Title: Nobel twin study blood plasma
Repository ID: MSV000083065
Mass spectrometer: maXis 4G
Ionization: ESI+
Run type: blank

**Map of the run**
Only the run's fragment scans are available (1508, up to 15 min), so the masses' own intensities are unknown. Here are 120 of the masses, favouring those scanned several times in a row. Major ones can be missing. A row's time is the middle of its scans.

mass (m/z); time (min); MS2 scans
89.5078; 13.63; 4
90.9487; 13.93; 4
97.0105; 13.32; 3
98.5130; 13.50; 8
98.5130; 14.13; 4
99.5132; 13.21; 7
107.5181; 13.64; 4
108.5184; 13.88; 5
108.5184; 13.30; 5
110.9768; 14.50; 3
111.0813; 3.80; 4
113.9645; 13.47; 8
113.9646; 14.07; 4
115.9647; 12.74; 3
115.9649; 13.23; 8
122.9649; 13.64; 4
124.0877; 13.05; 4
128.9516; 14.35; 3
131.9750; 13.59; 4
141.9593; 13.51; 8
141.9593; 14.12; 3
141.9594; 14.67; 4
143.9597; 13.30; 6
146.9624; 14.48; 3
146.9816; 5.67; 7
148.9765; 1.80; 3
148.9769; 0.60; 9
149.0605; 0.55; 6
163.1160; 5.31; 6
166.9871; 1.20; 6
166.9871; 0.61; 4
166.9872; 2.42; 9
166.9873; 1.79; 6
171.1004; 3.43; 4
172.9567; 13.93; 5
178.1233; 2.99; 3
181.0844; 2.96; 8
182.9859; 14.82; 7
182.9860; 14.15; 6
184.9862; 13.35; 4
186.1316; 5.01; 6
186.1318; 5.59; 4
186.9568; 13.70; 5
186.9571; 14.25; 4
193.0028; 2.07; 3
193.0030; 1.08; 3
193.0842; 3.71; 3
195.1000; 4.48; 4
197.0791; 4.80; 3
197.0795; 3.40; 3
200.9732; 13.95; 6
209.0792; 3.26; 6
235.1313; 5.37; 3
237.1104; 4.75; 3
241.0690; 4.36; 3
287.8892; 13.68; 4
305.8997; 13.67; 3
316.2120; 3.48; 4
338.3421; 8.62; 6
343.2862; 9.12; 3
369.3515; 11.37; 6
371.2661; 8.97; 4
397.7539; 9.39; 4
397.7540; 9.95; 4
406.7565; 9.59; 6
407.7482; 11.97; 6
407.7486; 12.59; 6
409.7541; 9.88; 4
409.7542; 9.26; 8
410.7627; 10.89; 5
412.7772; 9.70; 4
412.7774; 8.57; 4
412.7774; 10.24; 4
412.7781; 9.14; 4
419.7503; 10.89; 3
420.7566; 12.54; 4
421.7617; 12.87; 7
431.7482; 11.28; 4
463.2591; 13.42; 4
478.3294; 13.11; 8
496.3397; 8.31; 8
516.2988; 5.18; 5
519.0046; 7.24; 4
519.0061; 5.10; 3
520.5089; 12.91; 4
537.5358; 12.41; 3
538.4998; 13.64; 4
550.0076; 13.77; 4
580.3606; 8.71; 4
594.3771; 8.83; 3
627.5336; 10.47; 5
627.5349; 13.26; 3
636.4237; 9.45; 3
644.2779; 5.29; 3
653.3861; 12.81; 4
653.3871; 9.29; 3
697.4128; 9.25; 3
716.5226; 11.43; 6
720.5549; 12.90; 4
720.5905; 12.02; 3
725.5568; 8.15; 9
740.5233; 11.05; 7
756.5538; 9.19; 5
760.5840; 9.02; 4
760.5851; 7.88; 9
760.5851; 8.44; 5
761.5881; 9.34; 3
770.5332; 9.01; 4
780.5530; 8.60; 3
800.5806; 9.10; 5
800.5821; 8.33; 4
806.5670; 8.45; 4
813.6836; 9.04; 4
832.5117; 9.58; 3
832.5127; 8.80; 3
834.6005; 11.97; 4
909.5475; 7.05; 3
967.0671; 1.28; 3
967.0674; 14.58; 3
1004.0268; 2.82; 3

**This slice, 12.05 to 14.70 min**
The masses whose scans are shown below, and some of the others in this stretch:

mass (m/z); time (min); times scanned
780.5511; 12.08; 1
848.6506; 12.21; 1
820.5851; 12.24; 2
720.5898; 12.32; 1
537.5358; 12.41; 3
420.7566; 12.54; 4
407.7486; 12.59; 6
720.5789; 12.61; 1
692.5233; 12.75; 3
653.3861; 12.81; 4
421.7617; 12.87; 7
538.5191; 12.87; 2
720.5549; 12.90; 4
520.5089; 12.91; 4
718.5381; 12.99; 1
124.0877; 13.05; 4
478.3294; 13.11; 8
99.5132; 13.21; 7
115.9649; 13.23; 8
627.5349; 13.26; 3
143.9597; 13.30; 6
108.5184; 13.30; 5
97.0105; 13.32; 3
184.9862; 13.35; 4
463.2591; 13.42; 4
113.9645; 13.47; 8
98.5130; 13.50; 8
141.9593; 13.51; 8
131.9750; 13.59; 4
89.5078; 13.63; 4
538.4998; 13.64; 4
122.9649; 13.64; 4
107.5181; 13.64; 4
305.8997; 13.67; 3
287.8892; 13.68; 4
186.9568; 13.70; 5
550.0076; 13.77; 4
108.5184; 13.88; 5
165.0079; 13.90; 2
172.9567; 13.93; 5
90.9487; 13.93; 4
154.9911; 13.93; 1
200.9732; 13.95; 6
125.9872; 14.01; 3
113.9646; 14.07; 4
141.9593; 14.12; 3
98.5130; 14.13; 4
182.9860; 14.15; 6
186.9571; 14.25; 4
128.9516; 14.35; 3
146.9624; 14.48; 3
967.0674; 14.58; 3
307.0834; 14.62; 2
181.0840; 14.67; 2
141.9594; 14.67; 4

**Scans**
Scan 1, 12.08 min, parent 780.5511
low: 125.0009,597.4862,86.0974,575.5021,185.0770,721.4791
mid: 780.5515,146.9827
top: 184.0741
Best ion formula, uncertain: C42H80NNaO8P+. (p = 0.62).
Assigned peaks: 86.0974: C5H12N+; 146.9827: C2H5NaO4P+; 780.5515: precursor

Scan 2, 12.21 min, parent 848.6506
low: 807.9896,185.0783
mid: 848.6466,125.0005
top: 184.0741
[M+H]+ of PC O-42:6, C50H90NO7P (rule-based lipid annotation).
Assigned peaks: 125.0005: C2H6O4P+; 184.0741: C5H15NO4P+

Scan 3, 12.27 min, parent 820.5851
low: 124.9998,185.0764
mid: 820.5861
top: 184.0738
Ion formula C47H83NO8P+; adduct and structure open. (p = 0.99). Likely class: Glycerophospholipids.
Assigned peaks: 124.9998: C2H6O4P+; 184.0738: C5H15NO4P+; 820.5861: precursor

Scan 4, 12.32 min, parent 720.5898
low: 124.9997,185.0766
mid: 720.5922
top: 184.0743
ether phosphatidylcholine; PC O-32:0; C40H82NO7P; [M+H]+.
Assigned peaks: 124.9997: C2H6O4P+; 720.5922: precursor

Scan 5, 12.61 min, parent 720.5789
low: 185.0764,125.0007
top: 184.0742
A weak lead: PC O-32:1, C40H80NO7P, [M+H]+. The selected precursor is its M+2 isotope peak. (p = 0.60)

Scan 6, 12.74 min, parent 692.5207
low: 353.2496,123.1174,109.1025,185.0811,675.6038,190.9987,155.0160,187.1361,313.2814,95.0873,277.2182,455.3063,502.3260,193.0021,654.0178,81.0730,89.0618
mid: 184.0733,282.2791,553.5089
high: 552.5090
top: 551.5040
Ion formula C37H75NO8P+; adduct and structure open. (p = 1.00).
Assigned peaks: 123.1174: C9H15+; 184.0733: C5H15NO4P+; 185.0811: C9H13O4+; 282.2791: C18H36NO+; 551.5040: C35H67O4+ loss of C2H8NO4P

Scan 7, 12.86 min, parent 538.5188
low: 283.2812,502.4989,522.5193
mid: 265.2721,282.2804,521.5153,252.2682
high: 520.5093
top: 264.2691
[M+H]+ of Cer 18:1;O2/16:0, C34H67NO3 (rule-based lipid annotation).
Assigned peaks: 252.2682: C17H34N+; 264.2691: C18H34N+; 282.2804: C18H36NO+; 520.5093: C34H66NO2+ loss of H2O

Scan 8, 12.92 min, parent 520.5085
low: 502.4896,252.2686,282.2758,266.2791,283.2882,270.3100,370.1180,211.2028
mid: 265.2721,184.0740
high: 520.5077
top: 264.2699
Appears at about the same time as scan 7, and together they fit one molecule, C34H67NO3, as [M+H]+ there and [M+H-H2O]+ here. That would make the ion C34H66NO2+.
Assigned peaks: 252.2686: C17H34N+; 264.2699: C18H34N+; 520.5077: precursor

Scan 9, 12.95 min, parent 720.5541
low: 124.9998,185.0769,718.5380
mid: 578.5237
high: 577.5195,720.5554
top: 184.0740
Lipid: PC 31:0 (C39H78NO8P, [M+H]+).
Assigned peaks: 124.9998: C2H6O4P+; 184.0740: C5H15NO4P+; 577.5195: C37H69O4+; 720.5554: precursor

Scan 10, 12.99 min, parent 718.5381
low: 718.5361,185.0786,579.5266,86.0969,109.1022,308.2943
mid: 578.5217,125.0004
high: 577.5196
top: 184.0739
Ion formula C39H77NO8P+; adduct and structure open. (p = 1.00).
Assigned peaks: 86.0969: C5H12N+; 125.0004: C2H6O4P+; 184.0739: C5H15NO4P+; 577.5196: C37H69O4+ loss of C2H8NO4P; 718.5361: precursor

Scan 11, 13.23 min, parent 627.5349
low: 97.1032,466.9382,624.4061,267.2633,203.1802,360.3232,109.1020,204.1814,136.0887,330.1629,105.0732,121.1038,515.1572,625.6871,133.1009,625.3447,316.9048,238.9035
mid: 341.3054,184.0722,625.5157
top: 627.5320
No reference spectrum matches. No formula scored well.

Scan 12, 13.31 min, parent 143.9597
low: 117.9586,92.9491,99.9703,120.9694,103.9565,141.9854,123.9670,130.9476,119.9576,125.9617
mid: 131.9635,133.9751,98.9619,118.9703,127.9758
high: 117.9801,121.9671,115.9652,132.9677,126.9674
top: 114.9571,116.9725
Reads as inorganic or metal-containing ion. (p = 0.80)

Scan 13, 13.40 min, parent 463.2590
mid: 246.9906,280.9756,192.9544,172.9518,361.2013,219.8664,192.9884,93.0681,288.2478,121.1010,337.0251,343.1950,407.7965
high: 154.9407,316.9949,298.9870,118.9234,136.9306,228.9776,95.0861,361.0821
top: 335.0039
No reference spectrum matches. No formula scored well.

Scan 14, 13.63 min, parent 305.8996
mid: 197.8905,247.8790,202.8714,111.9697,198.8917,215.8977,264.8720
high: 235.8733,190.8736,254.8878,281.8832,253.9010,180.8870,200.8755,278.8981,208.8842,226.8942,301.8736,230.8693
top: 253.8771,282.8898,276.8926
Reads as inorganic or metal-containing ion. (p = 0.65)

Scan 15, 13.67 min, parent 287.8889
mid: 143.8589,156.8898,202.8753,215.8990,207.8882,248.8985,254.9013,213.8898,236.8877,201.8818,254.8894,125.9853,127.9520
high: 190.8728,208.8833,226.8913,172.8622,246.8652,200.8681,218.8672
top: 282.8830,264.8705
Reads as inorganic or metal-containing ion. (p = 0.65)

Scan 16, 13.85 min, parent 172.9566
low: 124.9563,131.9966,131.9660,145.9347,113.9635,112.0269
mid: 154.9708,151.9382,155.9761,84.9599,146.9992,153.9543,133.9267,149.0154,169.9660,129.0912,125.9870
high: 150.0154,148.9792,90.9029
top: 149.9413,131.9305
Reads as inorganic or metal-containing ion. (p = 0.65)

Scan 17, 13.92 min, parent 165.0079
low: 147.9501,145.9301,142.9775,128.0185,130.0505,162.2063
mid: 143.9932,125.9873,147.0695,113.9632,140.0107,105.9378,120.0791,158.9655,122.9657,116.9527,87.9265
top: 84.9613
Reads as inorganic or metal-containing ion. (p = 0.65)

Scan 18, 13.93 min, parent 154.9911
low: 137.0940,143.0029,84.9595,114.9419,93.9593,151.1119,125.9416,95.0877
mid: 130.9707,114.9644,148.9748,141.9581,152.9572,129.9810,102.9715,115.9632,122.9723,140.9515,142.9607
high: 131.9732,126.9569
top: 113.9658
Reads as inorganic or metal-containing ion. (p = 0.65)

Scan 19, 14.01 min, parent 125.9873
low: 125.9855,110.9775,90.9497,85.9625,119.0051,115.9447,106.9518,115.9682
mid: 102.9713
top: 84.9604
Reads as inorganic or metal-containing ion. This scan alone may not settle the call. (p = 0.78)

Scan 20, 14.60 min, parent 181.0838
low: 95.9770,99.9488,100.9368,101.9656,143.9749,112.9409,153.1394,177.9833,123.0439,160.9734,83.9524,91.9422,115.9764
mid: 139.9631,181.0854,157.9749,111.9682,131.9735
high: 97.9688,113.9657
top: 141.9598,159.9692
Reads as inorganic or metal-containing ion. (p = 0.80)

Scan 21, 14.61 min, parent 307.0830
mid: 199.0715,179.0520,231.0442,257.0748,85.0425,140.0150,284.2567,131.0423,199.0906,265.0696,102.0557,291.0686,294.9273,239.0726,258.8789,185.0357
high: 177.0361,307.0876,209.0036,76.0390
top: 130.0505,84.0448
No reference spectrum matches. No formula scored well.

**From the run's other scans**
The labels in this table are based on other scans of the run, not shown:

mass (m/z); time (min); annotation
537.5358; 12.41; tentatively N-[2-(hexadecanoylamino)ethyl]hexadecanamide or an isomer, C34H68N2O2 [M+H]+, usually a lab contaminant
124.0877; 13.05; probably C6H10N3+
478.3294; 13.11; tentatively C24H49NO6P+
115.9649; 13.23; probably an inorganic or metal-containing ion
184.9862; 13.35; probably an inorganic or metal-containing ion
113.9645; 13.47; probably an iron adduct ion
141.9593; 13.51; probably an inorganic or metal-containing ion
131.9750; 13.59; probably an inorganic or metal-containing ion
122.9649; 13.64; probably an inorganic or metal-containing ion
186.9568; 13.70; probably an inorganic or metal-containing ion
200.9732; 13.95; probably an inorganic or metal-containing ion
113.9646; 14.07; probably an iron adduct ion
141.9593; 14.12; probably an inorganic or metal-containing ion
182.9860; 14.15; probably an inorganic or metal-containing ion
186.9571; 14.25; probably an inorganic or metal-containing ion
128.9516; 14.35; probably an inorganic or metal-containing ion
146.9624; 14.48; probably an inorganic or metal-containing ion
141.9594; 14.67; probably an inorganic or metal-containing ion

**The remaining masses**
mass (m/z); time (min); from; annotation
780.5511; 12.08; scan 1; tentatively C42H80NNaO8P+
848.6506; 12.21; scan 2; PC O-42:6, C50H90NO7P [M+H]+
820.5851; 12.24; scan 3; C47H83NO8P+
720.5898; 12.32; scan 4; PC O-32:0, C40H82NO7P [M+H]+
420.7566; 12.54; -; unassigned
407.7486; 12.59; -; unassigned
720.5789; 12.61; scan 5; perhaps an isotope peak of C40H81NO7P+
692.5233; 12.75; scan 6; C37H75NO8P+
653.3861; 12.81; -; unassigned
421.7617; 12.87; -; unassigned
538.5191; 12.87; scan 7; Cer 18:1;O2/16:0, C34H67NO3 [M+H]+
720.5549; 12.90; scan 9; PC 31:0, C39H78NO8P [M+H]+
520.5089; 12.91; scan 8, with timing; probably [M+H-H2O]+ of the molecule that gives 538.5191 (Cer 18:1;O2/16:0)
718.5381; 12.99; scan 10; C39H77NO8P+
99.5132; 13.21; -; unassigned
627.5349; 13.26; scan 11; unassigned
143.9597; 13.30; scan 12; probably an inorganic or metal-containing ion
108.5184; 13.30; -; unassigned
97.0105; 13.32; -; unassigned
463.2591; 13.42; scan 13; unassigned
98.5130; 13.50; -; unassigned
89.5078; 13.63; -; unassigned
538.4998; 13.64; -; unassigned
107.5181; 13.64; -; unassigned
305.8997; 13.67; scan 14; probably an inorganic or metal-containing ion
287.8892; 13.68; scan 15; probably an inorganic or metal-containing ion
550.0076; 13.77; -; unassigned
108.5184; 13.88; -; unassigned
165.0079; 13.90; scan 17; probably an inorganic or metal-containing ion
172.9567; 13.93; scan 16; probably an inorganic or metal-containing ion
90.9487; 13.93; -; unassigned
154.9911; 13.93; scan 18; probably an inorganic or metal-containing ion
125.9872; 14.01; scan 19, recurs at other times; probably an inorganic or metal-containing ion (perhaps background, or a peak's tail)
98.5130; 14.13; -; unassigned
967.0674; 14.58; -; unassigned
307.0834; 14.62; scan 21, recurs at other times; unassigned (perhaps background, or a peak's tail)
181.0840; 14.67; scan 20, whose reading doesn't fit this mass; unassigned

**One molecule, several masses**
- At 12.87 min, 2 masses probably come from one molecule, Cer 18:1;O2/16:0 (C34H67NO3): 538.5191 [M+H]+ and 520.5089 [M+H-H2O]+.